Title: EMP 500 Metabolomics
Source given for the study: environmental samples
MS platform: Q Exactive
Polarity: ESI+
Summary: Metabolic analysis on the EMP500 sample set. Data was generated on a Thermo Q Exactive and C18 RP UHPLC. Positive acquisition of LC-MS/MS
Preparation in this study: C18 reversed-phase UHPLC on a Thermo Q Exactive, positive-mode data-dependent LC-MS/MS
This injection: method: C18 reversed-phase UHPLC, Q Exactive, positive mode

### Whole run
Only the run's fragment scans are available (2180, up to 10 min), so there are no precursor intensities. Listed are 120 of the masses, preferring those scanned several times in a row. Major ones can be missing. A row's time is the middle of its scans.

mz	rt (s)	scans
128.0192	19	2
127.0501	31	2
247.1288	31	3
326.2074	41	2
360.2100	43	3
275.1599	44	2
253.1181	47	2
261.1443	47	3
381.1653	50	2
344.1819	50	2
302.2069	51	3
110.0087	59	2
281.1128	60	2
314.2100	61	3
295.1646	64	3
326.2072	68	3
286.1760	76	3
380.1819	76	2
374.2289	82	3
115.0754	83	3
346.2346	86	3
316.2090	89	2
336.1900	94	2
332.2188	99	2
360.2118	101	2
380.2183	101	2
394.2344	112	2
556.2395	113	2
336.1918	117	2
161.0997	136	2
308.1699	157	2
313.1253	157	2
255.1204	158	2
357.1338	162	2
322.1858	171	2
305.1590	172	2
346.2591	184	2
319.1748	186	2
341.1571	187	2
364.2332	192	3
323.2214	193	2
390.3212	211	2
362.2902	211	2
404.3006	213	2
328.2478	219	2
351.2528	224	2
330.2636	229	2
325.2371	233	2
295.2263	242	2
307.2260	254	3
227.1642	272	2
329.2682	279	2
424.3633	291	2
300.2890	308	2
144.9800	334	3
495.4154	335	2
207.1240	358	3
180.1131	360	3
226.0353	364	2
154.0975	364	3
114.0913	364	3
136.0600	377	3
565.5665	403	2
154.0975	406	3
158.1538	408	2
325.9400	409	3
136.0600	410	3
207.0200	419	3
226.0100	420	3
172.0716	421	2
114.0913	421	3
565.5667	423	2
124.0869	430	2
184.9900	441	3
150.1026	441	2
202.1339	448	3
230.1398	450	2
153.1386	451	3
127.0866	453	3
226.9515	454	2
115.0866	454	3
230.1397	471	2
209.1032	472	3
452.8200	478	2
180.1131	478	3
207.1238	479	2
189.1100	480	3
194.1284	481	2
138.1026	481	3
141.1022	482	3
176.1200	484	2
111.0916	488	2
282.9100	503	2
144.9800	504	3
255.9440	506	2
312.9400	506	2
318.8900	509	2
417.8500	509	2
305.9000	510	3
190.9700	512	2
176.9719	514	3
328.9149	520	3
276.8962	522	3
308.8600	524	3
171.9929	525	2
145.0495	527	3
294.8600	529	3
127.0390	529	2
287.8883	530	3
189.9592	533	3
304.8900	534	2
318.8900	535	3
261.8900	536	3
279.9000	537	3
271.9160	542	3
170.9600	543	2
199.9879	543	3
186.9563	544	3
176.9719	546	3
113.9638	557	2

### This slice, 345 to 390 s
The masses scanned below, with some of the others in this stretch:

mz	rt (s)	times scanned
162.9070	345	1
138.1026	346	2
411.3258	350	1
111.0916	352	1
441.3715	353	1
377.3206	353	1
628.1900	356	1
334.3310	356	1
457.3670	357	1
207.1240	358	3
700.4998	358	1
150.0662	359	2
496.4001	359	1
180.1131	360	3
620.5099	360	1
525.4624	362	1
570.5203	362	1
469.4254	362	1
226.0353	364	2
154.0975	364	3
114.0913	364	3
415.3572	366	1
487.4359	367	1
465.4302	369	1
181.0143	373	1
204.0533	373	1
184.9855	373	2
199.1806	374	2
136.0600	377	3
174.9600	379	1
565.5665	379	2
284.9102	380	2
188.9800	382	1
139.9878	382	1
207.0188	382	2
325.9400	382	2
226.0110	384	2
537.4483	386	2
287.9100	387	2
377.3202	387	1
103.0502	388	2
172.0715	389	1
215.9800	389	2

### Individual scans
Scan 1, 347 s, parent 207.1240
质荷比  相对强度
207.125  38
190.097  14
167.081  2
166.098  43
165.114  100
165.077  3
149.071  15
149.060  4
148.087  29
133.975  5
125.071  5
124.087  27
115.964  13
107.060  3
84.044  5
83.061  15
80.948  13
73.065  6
Ion formula C10H15N4O+; adduct and structure open.
Fragment ions:
  73.065 C4H9O+
  83.061 C4H7N2+
  84.044 C4H6NO+
  124.087 C6H10N3+ (C4H5NO lost)
  125.071 C6H9N2O+ (C4H6N2 lost)
  148.087 C8H10N3+ (C2H5NO lost)
  149.071 C8H9N2O+ (C2H6N2 lost)
  165.114 C8H13N4+ (C2H2O lost)
  166.098 C8H12N3O+ (C2H3N lost)
  190.097 C10H12N3O+ (NH3 lost)
  207.125 precursor

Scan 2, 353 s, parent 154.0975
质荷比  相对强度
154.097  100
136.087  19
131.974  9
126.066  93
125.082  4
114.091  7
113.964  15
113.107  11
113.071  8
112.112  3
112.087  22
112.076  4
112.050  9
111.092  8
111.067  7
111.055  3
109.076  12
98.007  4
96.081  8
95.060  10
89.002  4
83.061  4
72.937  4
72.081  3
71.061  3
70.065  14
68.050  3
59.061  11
Ion C7H12N3O+, likely [M+H]+ of C7H11N3O; structure open.
Ranked candidates for C7H11N3O [M+H]+:
  N-Acetylhistamine, CC(=O)NCCc1c[nH]cn1, p=0.23
  something else, p=0.77
Fragment ions:
  59.061 C2H7N2+ (C5H5NO lost)
  70.065 C4H8N+ (C3H4N2O lost)
  95.060 C5H7N2+ (C2H5NO lost)
  96.081 C6H10N+ (CH2N2O lost)
  109.076 C6H9N2+ (CH3NO lost)
  111.092 C6H11N2+ (HNCO lost)
  112.050 C4H6N3O+ (C3H6 lost)
  112.076 C6H10NO+ (CH2N2 lost)
  112.087 C5H10N3+ (C2H2O lost)
  113.071 C5H9N2O+ (C2H3N lost)
  114.091 C6H12NO+ (CN2 lost)
  126.066 C5H8N3O+ (C2H4 lost)
  136.087 C7H10N3+ (H2O lost)
  154.097 precursor

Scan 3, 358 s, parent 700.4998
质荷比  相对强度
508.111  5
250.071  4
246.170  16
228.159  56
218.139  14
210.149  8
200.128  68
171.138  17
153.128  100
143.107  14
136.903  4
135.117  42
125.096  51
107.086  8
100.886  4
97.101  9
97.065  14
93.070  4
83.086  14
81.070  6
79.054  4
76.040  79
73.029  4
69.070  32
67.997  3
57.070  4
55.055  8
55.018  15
Small ions: 171.138 C10H19O2+, 153.128 C10H17O+, 135.117 C10H15+, 125.096 C8H13O+, 107.086 C8H11+, 97.101 C7H13+, 83.086 C6H11+, 81.070 C6H9+, 76.040 C2H6NO2+, 69.070 C5H9+, 55.055 C4H7+, 55.018 C3H3O+. Formula candidates: C38H70NO10+, score 0.46. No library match.

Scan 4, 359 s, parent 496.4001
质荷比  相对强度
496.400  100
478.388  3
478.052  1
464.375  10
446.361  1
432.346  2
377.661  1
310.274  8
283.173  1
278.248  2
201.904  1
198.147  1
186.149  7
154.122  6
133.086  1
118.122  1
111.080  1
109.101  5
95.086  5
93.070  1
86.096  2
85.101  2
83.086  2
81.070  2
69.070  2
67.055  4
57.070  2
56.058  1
Ion formula C29H54NO5+; adduct and structure open.
Fragment ions:
  57.070 C4H9+
  67.055 C5H7+
  69.070 C5H9+
  81.070 C6H9+
  83.086 C6H11+
  85.101 C6H13+
  86.096 C5H12N+
  93.070 C7H9+
  95.086 C7H11+
  109.101 C8H13+
  111.080 C7H11O+
  118.122 C6H16NO+
  154.122 C9H16NO+
  186.149 C10H20NO2+
  278.248 C18H32NO+
  310.274 C19H36NO2+
  432.346 C27H46NO3+
  446.361 C28H48NO3+
  464.375 C28H50NO4+ (CH4O lost)
  478.388 C29H52NO4+ (H2O lost)
  496.400 precursor

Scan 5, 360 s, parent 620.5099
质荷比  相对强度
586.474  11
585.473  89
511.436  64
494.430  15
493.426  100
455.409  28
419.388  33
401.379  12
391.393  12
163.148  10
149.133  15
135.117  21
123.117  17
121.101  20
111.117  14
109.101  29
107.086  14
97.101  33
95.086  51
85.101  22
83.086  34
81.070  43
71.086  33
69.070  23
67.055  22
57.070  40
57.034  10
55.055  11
Precursor loses H2O + NH3 to 585.473. Formula candidates: C34H70NO8+, score 0.62. If right, neutral C34H66O8, [M+NH4]+. Under C34H70NO8+: assigned ions: 585.473 C34H65O7+, 511.436 C31H59O5+, 493.426 C31H57O4+, 455.409 C28H55O4+, 163.148 C12H19+, 149.133 C11H17+, 135.117 C10H15+, 123.117 C9H15+, 121.101 C9H13+, 111.117 C8H15+, 109.101 C8H13+, 107.086 C8H11+, 97.101 C7H13+, 95.086 C7H11+, 85.101 C6H13+, 83.086 C6H11+, 81.070 C6H9+, 71.086 C5H11+, 69.070 C5H9+, 67.055 C5H7+, 57.070 C4H9+, 57.034 C3H5O+, 55.055 C4H7+. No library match.

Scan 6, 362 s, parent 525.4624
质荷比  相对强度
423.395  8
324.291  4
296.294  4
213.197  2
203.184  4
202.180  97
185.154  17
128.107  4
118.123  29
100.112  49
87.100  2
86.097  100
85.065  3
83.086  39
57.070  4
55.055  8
Ion C31H61N2O4+, likely [M+H]+ of C31H60N2O4; structure open. Likely class: Carboxylic acids and derivatives.
Fragment ions:
  55.055 C4H7+
  57.070 C4H9+
  83.086 C6H11+
  86.097 C5H12N+
  100.112 C6H14N+
  118.123 C6H16NO+
  128.107 C7H14NO+
  185.154 C11H21O2+
  202.180 C11H24NO2+
  296.294 C19H38NO+
  423.395 C26H51N2O2+

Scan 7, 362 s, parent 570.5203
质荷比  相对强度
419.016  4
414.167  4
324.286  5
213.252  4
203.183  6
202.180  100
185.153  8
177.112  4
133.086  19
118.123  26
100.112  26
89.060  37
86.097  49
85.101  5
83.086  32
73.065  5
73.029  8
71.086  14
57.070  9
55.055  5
Ion formula C36H69NNaO2+; adduct and structure open. This ion alone may not settle the call.
Fragment ions:
  55.055 C4H7+
  57.070 C4H9+
  71.086 C5H11+
  73.029 C3H5O2+
  73.065 C4H9O+
  83.086 C6H11+
  85.101 C6H13+
  86.097 C5H12N+
  100.112 C6H14N+
  118.123 C6H16NO+
  185.153 C11H21O2+
  202.180 C11H24NO2+
  324.286 C18H39NNaO2+

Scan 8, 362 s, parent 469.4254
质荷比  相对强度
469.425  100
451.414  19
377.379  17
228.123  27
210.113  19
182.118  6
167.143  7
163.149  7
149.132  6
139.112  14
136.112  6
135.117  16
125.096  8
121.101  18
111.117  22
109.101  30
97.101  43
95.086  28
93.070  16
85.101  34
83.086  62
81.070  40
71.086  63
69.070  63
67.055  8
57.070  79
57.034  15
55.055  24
Likely the lipid MG 26:1 (C29H56O4, [M+H]+).
Fragment ions:
  55.055 C4H7+
  57.034 C3H5O+
  57.070 C4H9+
  67.055 C5H7+
  69.070 C5H9+
  71.086 C5H11+
  81.070 C6H9+
  83.086 C6H11+
  85.101 C6H13+
  93.070 C7H9+
  95.086 C7H11+
  97.101 C7H13+
  109.101 C8H13+
  111.117 C8H15+
  121.101 C9H13+
  125.096 C8H13O+
  135.117 C10H15+
  139.112 C9H15O+
  149.132 C11H17+
  163.149 C12H19+
  167.143 C11H19O+
  377.379 C26H49O+ (C3H8O3 lost)
  451.414 C29H55O3+ (H2O lost)
  469.425 precursor

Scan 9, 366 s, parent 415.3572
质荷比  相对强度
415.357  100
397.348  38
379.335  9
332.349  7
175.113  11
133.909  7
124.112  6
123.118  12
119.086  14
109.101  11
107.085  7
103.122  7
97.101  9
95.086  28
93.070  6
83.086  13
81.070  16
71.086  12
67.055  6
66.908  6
Ion formula C28H47O2+; adduct and structure open.
Fragment ions:
  67.055 C5H7+
  71.086 C5H11+
  81.070 C6H9+
  83.086 C6H11+
  93.070 C7H9+
  95.086 C7H11+
  97.101 C7H13+
  107.085 C8H11+
  109.101 C8H13+
  119.086 C9H11+
  123.118 C9H15+
  175.113 C12H15O+
  379.335 C28H43+ (2 H2O lost)
  397.348 C28H45O+ (H2O lost)
  415.357 precursor

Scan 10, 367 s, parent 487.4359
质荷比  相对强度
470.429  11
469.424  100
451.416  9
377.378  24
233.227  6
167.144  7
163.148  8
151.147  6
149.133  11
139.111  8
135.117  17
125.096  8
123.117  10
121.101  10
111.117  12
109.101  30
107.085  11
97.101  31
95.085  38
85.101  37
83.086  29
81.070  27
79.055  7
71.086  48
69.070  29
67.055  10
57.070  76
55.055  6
A weak lead: MG 26:0;O, C29H58O5, [M+H]+.
Fragment ions:
  55.055 C4H7+
  57.070 C4H9+
  67.055 C5H7+
  69.070 C5H9+
  71.086 C5H11+
  79.055 C6H7+
  81.070 C6H9+
  83.086 C6H11+
  85.101 C6H13+
  95.085 C7H11+
  97.101 C7H13+
  107.085 C8H11+
  109.101 C8H13+
  111.117 C8H15+
  121.101 C9H13+
  123.117 C9H15+
  125.096 C8H13O+
  135.117 C10H15+
  139.111 C9H15O+
  149.133 C11H17+
  151.147 C11H19+
  163.148 C12H19+
  167.144 C11H19O+
  233.227 C17H29+
  377.378 C26H49O+
  451.416 C29H55O3+ (2 H2O lost)
  469.424 C29H57O4+ (H2O lost)

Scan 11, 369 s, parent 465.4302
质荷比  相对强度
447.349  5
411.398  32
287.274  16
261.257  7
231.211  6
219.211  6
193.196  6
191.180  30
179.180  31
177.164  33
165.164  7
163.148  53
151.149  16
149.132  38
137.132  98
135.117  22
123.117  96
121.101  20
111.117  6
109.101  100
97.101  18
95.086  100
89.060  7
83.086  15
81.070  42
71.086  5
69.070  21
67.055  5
Ion C30H57O3+, likely [M+H]+ of C30H56O3; structure open.
Fragment ions:
  67.055 C5H7+
  69.070 C5H9+
  71.086 C5H11+
  81.070 C6H9+
  83.086 C6H11+
  95.086 C7H11+
  97.101 C7H13+
  109.101 C8H13+
  111.117 C8H15+
  121.101 C9H13+
  123.117 C9H15+
  135.117 C10H15+
  137.132 C10H17+
  149.132 C11H17+
  151.149 C11H19+
  163.148 C12H19+
  165.164 C12H21+
  177.164 C13H21+
  179.180 C13H23+
  191.180 C14H23+
  193.196 C14H25+
  219.211 C16H27+
  231.211 C17H27+
  261.257 C19H33+
  411.398 C30H51+ (3 H2O lost)

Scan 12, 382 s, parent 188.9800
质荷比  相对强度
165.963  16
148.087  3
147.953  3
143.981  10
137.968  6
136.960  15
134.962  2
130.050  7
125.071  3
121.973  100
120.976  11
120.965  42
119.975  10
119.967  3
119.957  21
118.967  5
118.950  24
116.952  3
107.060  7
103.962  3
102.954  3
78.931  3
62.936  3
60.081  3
Likely inorganic or metal-containing ion.

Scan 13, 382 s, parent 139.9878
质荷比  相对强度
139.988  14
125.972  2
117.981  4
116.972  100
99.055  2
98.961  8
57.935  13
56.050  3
Likely inorganic or metal-containing ion. This scan alone may not settle the call.

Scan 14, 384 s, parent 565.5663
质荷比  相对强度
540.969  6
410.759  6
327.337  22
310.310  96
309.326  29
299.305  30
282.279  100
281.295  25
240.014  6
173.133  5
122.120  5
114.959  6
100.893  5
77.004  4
Likely N-[2-(hexadecanoylamino)ethyl]octadecanamide, CCCCCCCCCCCCCCCCCC(=O)NCCNC(=O)CCCCCCCCCCCCCCC or a close isomer (C36H72N2O2, [M+H]+).
Fragment ions:
  173.133 C13H17+
  281.295 C18H37N2+
  282.279 C18H36NO+
  299.305 C18H39N2O+
  309.326 C20H41N2+
  310.310 C20H40NO+
  327.337 C20H43N2O+

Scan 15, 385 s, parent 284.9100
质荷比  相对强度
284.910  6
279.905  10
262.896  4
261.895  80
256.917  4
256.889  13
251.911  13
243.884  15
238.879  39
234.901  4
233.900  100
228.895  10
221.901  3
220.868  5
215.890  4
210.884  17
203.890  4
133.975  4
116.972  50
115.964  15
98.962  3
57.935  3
Likely inorganic or metal-containing ion.

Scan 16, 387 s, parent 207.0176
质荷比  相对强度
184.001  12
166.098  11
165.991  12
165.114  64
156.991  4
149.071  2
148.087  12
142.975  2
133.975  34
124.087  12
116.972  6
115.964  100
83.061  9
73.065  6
Likely inorganic or metal-containing ion. This scan alone may not settle the call.

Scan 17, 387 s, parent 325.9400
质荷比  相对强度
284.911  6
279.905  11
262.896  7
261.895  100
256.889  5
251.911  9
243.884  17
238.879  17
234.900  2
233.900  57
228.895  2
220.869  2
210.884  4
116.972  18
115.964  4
Likely inorganic or metal-containing ion.

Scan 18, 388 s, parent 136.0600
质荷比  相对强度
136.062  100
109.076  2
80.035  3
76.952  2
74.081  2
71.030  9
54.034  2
Tentative composition C5H6N5+.

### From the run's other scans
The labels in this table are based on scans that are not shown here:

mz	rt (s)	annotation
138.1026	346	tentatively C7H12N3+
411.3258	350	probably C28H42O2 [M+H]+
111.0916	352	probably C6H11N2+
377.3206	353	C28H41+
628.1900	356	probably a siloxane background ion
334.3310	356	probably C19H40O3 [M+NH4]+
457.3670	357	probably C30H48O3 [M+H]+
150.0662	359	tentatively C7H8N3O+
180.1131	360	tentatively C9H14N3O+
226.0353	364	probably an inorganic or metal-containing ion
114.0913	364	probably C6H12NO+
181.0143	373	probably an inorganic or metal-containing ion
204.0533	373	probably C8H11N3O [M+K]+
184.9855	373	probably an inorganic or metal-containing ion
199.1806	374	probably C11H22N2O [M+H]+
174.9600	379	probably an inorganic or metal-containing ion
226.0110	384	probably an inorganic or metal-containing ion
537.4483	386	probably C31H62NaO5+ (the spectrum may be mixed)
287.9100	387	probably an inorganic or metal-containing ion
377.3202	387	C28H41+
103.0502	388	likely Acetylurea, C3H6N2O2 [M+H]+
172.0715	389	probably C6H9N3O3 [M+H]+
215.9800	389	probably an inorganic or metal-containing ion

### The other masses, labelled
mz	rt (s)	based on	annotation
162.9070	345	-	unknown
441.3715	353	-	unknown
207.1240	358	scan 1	C10H15N4O+
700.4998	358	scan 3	unknown
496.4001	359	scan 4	C29H54NO5+
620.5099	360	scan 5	unknown
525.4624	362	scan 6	probably C31H60N2O4 [M+H]+
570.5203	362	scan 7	probably C36H69NNaO2+
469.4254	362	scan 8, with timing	likely MG 26:1, C29H56O4 [M+H]+, though it may just be [M+H-H2O]+ of the molecule that gives 487.4359 (tentatively MG 26:0;O)
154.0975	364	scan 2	probably C7H11N3O [M+H]+
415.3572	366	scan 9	C28H47O2+
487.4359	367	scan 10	tentatively MG 26:0;O, C29H58O5 [M+H]+
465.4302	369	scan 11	probably C30H56O3 [M+H]+
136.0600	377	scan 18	tentatively C5H6N5+
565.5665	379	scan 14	likely N-[2-(hexadecanoylamino)ethyl]octadecanamide or an isomer, C36H72N2O2 [M+H]+, usually a lab contaminant
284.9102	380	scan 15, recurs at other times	probably an inorganic or metal-containing ion (perhaps background, or a peak's tail)
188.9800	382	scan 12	probably an inorganic or metal-containing ion
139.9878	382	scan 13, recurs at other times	probably an inorganic or metal-containing ion (perhaps background, or a peak's tail)
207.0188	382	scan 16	probably an inorganic or metal-containing ion
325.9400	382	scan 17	probably an inorganic or metal-containing ion